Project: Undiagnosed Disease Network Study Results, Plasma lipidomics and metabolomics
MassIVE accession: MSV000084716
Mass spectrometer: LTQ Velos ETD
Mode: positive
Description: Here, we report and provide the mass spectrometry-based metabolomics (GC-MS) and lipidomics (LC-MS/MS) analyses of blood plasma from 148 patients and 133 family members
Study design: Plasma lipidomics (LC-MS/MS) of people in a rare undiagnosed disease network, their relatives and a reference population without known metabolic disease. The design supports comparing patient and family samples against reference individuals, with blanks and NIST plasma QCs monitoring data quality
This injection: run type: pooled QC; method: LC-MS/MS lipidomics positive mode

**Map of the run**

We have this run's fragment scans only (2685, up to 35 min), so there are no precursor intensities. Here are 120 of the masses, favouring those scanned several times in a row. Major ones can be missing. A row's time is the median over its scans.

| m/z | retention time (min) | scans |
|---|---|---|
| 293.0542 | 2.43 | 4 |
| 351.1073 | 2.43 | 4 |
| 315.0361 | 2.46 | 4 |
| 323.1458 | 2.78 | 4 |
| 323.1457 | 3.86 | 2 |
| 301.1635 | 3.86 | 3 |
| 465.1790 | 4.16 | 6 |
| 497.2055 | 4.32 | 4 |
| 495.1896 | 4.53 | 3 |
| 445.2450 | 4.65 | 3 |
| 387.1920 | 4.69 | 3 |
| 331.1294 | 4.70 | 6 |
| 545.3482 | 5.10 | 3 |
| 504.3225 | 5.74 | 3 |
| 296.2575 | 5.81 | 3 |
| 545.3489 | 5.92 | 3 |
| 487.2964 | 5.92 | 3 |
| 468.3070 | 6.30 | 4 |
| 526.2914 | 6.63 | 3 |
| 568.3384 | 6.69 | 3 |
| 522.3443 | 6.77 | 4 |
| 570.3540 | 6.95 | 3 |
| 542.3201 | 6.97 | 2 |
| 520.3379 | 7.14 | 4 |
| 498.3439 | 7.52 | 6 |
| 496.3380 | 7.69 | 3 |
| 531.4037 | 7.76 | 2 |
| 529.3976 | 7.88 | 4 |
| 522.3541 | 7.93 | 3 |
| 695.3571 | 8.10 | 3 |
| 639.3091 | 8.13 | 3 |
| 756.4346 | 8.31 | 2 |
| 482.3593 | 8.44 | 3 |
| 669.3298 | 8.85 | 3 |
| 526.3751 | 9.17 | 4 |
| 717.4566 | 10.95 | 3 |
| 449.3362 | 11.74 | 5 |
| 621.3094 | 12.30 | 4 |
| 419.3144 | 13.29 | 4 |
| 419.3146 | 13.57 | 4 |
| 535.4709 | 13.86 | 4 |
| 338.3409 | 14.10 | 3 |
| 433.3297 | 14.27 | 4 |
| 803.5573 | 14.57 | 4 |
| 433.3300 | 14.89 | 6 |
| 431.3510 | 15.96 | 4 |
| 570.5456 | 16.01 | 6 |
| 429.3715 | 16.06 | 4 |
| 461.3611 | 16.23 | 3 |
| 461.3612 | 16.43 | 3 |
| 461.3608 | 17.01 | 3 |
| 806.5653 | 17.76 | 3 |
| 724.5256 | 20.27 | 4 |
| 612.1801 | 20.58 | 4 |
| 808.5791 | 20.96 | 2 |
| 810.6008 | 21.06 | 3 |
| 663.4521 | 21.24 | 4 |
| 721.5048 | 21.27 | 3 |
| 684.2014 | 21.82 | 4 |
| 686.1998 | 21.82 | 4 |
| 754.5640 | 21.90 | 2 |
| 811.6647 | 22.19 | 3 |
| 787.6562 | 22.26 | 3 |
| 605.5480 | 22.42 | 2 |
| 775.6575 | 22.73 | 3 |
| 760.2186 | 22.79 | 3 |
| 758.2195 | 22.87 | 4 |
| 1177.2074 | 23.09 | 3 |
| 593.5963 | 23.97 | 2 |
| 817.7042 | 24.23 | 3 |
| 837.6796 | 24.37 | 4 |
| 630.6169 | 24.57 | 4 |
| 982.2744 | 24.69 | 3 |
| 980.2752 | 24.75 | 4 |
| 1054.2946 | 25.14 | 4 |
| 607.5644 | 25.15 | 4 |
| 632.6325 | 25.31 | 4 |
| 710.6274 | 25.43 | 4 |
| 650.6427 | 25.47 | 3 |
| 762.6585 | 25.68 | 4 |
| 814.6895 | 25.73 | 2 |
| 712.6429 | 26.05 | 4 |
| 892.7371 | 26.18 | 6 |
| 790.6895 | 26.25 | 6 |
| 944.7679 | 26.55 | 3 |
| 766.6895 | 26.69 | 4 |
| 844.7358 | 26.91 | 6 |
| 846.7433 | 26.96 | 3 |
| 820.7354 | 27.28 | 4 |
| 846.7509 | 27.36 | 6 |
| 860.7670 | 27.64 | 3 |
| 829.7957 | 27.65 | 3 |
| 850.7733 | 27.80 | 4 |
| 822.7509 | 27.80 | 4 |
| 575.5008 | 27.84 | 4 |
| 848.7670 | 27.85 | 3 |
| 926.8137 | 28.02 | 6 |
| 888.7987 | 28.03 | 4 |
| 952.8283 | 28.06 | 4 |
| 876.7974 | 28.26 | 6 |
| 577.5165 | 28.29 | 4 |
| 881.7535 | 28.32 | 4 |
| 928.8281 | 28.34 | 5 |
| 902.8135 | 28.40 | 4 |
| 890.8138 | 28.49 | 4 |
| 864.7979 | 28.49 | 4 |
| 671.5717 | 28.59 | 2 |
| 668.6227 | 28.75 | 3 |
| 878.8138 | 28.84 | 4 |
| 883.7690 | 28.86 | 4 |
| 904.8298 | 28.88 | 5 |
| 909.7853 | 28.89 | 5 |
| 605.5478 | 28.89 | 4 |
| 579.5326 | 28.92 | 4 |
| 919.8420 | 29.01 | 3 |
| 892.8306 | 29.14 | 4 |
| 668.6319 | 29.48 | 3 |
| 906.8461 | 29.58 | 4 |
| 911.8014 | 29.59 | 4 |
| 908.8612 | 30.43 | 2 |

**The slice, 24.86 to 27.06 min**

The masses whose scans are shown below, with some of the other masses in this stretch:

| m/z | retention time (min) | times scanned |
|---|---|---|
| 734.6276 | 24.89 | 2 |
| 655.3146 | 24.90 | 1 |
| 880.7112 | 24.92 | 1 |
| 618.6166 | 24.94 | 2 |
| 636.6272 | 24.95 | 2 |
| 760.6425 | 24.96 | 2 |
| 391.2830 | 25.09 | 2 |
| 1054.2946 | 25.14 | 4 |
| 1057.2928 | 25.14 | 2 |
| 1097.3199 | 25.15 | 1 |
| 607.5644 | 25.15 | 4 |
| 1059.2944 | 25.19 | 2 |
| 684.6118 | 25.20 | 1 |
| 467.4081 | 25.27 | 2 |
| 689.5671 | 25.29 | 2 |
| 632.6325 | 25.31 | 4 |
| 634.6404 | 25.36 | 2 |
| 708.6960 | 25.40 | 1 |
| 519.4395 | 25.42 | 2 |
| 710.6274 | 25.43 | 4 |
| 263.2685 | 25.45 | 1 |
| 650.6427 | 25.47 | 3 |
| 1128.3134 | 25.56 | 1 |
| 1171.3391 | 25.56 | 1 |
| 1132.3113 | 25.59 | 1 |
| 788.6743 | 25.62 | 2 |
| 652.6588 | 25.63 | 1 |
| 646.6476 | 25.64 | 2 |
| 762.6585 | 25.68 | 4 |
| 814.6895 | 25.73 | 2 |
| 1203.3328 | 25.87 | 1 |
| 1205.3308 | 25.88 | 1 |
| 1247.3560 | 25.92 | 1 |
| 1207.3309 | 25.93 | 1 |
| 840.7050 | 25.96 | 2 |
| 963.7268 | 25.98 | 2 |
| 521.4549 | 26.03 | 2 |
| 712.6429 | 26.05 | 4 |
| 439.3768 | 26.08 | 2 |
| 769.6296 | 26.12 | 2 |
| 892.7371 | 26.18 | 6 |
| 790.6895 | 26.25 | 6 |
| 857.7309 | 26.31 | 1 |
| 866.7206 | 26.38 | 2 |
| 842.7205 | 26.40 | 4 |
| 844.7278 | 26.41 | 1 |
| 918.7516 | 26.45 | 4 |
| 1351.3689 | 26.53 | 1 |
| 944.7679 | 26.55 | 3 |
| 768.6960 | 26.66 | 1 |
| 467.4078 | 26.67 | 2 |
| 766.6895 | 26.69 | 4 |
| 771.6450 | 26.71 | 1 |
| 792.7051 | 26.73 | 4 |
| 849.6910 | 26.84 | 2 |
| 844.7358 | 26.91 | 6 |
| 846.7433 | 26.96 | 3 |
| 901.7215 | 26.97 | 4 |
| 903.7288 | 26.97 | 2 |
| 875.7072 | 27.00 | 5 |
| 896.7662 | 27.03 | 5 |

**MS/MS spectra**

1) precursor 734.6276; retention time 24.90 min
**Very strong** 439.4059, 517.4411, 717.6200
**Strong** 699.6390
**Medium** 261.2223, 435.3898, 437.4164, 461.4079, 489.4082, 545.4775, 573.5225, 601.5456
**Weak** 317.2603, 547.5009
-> Ion formula C45H84NO6+; adduct and structure open. A better scan would help confirm this.

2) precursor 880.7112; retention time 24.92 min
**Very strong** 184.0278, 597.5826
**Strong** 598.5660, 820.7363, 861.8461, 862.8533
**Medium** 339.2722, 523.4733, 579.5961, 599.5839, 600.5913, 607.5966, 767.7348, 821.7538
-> Likely the lipid PC O-44:4 (C52H98NO7P, [M+H]+). A better scan would help confirm this.
Peak formulas, by exact mass:
600.5913: C37H78NO4+
184.0278: C8H9O3P+•

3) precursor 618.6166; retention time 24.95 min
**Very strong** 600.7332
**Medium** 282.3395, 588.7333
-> Reads as inorganic or metal-containing ion.

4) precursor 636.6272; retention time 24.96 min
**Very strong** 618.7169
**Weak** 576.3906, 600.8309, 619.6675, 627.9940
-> Tentative composition C41H82NO3+. Some main peaks are unassigned, so the spectrum may be mixed.

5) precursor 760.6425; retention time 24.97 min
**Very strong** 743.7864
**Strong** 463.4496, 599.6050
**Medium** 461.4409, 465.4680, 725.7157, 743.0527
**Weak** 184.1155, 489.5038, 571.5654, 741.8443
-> Ion formula C47H86NO6+; adduct and structure open. A better scan would help confirm this.

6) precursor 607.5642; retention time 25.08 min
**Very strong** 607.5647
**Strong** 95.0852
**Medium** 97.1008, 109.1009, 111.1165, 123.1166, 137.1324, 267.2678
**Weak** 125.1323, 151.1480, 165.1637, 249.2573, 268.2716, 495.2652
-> Ion formula C39H75O4+; adduct and structure open.
Peak formulas, by exact mass:
607.5647: precursor
267.2678: C18H35O+
249.2573: C18H33+
165.1637: C12H21+
151.1480: C11H19+
137.1324: C10H17+
125.1323: C9H17+
123.1166: C9H15+
111.1165: C8H15+
109.1009: C8H13+
97.1008: C7H13+
95.0852: C7H11+

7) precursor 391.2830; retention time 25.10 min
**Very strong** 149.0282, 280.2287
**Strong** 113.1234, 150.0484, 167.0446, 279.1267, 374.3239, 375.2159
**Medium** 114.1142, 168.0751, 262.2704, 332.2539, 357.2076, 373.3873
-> Tentative composition C24H39O4+. Some main peaks are unassigned, so the spectrum may be mixed.

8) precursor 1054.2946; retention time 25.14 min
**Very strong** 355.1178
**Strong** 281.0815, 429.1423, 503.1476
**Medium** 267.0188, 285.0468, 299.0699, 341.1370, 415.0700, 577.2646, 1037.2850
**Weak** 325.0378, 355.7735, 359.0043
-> Reads as siloxane background ion. A better scan would help confirm this.

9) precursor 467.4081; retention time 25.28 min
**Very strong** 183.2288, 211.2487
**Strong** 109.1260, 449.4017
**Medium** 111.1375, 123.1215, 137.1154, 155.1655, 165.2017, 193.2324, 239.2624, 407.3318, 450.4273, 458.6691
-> Tentative composition C29H55O4+. A better scan would help confirm this.

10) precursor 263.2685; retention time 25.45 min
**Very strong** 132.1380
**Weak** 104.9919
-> Tentative composition C14H35N2O2+.
Peak formulas, by exact mass:
132.1380: C7H18NO+

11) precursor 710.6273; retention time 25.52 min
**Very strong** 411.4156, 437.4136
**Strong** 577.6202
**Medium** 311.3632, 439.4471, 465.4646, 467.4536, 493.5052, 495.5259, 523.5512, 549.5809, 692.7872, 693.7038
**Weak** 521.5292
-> Ion formula C43H84NO6+; adduct and structure open. A better scan would help confirm this.

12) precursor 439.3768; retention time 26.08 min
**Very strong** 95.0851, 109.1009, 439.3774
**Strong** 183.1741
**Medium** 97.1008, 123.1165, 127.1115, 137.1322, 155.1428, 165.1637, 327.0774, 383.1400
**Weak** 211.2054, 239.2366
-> Tentative composition C27H51O4+. Class: Glycerolipids.
Peak formulas, by exact mass:
439.3774: precursor
239.2366: C16H31O+
211.2054: C14H27O+
183.1741: C12H23O+
165.1637: C12H21+
155.1428: C10H19O+
137.1322: C10H17+
127.1115: C8H15O+
123.1165: C9H15+
109.1009: C8H13+
97.1008: C7H13+
95.0851: C7H11+

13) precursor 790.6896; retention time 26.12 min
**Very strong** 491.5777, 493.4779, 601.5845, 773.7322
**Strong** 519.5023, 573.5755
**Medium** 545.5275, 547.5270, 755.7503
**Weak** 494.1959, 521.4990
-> Tentative composition C49H92NO6+. A better scan would help confirm this.

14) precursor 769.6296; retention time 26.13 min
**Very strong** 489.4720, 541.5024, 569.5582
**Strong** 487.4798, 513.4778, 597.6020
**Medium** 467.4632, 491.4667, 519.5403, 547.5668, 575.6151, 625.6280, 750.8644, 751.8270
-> Ion formula C47H86NaO6+; adduct and structure open. A better scan would help confirm this.

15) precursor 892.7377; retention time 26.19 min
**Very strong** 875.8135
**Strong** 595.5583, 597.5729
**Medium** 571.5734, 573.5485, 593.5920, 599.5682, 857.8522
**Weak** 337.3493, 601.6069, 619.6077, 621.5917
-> Tentative composition C57H98NO6+.

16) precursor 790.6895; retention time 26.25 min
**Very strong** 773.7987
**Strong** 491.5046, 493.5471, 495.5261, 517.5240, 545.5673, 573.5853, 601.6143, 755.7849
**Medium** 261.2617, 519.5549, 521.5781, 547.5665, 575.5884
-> Tentative composition C49H92NO6+. A better scan would help confirm this.

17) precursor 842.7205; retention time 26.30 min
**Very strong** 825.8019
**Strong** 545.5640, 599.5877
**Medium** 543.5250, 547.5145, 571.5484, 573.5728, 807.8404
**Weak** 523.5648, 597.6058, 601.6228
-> Ion formula C53H96NO6+; adduct and structure open. A better scan would help confirm this. Some main peaks are unassigned, so the spectrum may be mixed.

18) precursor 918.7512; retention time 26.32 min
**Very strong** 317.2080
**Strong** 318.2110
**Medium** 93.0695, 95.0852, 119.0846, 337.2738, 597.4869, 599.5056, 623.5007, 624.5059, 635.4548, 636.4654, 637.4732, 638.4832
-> Ion formula C59H100NO6+; adduct and structure open.

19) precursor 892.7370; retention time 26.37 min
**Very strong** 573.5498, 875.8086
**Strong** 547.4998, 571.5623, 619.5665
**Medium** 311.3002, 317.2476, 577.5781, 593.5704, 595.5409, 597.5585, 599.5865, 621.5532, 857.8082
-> Tentative composition C57H98NO6+.

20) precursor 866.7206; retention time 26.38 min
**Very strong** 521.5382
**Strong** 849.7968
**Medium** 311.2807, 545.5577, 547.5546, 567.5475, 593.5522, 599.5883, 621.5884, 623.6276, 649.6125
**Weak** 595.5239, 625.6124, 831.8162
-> Tentative composition C55H96NO6+.

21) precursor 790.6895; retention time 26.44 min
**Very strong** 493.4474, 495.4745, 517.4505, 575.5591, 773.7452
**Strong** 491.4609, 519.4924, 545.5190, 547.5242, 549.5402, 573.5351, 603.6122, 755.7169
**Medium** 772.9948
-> Tentative composition C49H92NO6+.

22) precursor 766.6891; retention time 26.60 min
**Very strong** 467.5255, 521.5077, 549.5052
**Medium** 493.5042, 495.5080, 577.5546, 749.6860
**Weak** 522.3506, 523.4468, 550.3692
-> Ion formula C47H92NO6+; adduct and structure open. A better scan would help confirm this.

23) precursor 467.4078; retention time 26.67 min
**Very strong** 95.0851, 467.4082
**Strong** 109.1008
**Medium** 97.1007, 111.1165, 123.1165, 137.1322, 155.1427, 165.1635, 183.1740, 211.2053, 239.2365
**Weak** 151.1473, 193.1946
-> Tentative composition C29H55O4+. Class: Glycerolipids.
Peak formulas, by exact mass:
467.4082: precursor
239.2365: C16H31O+
211.2053: C14H27O+
183.1740: C12H23O+
165.1635: C12H21+
155.1427: C10H19O+
137.1322: C10H17+
123.1165: C9H15+
111.1165: C8H15+
109.1008: C8H13+
97.1007: C7H13+
95.0851: C7H11+

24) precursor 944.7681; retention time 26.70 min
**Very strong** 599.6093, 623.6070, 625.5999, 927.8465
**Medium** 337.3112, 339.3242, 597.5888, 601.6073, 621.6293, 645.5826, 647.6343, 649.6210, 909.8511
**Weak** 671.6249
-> Tentative composition C61H102NO6+. A better scan would help confirm this.

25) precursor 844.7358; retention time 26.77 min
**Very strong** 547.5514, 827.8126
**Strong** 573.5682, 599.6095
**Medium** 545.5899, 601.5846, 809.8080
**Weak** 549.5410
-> Ion formula C53H98NO6+; adduct and structure open. A better scan would help confirm this.

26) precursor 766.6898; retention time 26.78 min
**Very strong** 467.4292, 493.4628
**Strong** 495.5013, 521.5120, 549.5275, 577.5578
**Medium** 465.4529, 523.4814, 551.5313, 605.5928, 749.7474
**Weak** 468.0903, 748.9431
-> Tentative composition C47H92NO6+. A better scan would help confirm this.

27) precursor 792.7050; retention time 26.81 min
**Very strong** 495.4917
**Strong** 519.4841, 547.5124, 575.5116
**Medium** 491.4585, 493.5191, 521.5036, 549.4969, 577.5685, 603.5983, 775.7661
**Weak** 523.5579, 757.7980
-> Ion formula C49H94NO6+; adduct and structure open.

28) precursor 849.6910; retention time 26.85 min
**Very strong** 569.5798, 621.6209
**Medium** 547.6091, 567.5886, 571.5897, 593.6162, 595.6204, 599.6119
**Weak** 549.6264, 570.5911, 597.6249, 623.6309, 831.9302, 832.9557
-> Ion formula C53H94NaO6+; adduct and structure open. A better scan would help confirm this.

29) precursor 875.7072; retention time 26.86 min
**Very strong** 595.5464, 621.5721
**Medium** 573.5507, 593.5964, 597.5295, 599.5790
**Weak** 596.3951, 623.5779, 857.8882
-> Ion formula C55H96NaO6+; adduct and structure open. A better scan would help confirm this.

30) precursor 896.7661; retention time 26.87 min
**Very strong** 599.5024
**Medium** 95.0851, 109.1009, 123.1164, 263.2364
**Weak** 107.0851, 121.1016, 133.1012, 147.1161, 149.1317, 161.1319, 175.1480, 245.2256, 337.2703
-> [M+NH4]+ of TG 54:6, C57H98O6 (rule-based lipid annotation).
Peak formulas, by exact mass:
599.5024: C39H67O4+
263.2364: C18H31O+
245.2256: C18H29+
161.1319: C12H17+
149.1317: C11H17+
133.1012: C10H13+
123.1164: C9H15+
121.1016: C9H13+
109.1009: C8H13+
95.0851: C7H11+

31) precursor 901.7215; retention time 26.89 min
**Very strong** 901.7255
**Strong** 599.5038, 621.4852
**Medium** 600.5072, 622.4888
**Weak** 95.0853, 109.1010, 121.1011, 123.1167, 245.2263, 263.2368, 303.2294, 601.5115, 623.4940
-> Appears at about the same time as scan 30, and the two masses fit one molecule, C57H98O6, as [M+NH4]+ there and [M+Na]+ here. That would make the ion C57H98NaO6+.
Peak formulas, by exact mass:
901.7255: precursor
599.5038: C39H67O4+
303.2294: C18H32NaO2+
263.2368: C18H31O+
109.1010: C8H13+
95.0853: C7H11+

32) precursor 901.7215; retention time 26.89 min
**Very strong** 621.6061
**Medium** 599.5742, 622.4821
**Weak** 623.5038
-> Appears at about the same time as scan 30, and the two masses fit one molecule, C57H98O6, as [M+NH4]+ there and [M+Na]+ here. So this ion is probably C57H98NaO6+.

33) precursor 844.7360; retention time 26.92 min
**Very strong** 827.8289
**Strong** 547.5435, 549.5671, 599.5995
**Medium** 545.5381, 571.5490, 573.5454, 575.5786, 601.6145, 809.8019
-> Tentative composition C53H98NO6+.

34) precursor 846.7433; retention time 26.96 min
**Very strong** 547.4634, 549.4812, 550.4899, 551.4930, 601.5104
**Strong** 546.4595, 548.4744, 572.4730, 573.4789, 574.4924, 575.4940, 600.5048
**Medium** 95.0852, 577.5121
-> Ion formula C53H98NO6+; adduct and structure open. The selected precursor is its M+2 isotope peak.

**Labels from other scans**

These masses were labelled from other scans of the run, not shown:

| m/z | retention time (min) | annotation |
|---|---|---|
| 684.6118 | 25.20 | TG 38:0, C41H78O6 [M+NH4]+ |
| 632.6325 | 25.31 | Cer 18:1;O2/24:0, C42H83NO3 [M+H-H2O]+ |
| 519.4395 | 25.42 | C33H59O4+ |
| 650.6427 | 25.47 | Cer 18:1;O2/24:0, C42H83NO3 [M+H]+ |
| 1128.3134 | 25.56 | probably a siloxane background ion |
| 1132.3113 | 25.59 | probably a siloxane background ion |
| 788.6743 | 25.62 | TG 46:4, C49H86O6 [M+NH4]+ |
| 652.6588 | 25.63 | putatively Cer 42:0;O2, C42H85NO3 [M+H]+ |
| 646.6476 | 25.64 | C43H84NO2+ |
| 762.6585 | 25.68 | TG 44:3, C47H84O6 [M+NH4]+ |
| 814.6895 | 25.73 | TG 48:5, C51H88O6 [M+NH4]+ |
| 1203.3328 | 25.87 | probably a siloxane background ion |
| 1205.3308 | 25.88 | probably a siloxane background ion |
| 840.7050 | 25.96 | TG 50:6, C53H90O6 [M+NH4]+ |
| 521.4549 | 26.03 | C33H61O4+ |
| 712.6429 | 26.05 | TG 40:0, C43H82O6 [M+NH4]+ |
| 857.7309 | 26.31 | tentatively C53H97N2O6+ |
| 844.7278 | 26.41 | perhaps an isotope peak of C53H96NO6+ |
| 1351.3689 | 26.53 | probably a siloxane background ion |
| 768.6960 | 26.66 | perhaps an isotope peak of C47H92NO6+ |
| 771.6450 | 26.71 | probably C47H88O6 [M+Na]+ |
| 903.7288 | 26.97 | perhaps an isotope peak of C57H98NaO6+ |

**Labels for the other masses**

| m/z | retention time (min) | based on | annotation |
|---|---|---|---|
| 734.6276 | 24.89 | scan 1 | probably C45H84NO6+ |
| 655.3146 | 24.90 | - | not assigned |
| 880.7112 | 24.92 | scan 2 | likely PC O-44:4, C52H98NO7P [M+H]+ |
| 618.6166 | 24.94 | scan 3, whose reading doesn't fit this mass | not assigned |
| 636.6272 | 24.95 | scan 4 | tentatively C41H82NO3+ (the spectrum may be mixed) |
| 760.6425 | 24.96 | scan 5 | probably C47H86NO6+ |
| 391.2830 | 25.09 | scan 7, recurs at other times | tentatively C24H39O4+ (the spectrum may be mixed) (perhaps background, or a peak's tail) |
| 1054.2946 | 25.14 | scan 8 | probably a siloxane background ion |
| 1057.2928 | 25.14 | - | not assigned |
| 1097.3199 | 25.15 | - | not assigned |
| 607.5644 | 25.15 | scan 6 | C39H75O4+ |
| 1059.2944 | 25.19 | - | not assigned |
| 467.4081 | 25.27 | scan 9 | tentatively C29H55O4+ |
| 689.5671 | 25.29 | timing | probably [M+Na]+ of the molecule that gives 684.6118 (TG 38:0) |
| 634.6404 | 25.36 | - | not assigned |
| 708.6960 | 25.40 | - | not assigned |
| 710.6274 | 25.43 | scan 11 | probably C43H84NO6+ |
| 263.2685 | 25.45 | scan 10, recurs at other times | tentatively C14H35N2O2+ (perhaps background, or a peak's tail) |
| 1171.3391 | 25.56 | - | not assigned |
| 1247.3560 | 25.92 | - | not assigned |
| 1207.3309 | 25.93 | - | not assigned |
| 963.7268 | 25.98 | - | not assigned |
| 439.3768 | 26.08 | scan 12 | tentatively C27H51O4+ |
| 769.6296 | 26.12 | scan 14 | probably C47H86NaO6+ |
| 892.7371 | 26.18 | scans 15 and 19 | tentatively C57H98NO6+ |
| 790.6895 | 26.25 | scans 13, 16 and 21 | tentatively C49H92NO6+ |
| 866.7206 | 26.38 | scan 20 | tentatively C55H96NO6+ |
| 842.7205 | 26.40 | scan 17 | probably C53H96NO6+ (the spectrum may be mixed) |
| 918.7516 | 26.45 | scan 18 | probably C59H100NO6+ |
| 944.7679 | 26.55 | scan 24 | tentatively C61H102NO6+ |
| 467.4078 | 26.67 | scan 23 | tentatively C29H55O4+ |
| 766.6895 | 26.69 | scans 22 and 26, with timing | probably [M+NH4]+ of the molecule that gives 771.6450 (C47H88O6) |
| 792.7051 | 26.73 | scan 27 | probably C49H94NO6+ |
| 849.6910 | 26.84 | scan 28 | probably C53H94NaO6+ |
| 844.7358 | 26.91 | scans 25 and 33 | probably C53H98NO6+ |
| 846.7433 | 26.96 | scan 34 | perhaps an isotope peak of C53H98NO6+ |
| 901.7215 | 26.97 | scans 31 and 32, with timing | probably [M+Na]+ of the molecule that gives 896.7662 (TG 54:6) |
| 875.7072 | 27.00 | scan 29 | probably C55H96NaO6+ |
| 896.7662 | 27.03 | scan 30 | TG 54:6, C57H98O6 [M+NH4]+ |

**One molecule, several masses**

- At 25.20 min, 2 masses probably come from one molecule, TG 38:0 (C41H78O6): 684.6118 [M+NH4]+ and 689.5671 [M+Na]+.
- At 26.71 min, 2 masses probably come from one molecule, C47H88O6: 771.6450 [M+Na]+ and 766.6895 [M+NH4]+.
- At 27.03 min, 2 masses probably come from one molecule, TG 54:6 (C57H98O6): 896.7662 [M+NH4]+ and 901.7215 [M+Na]+.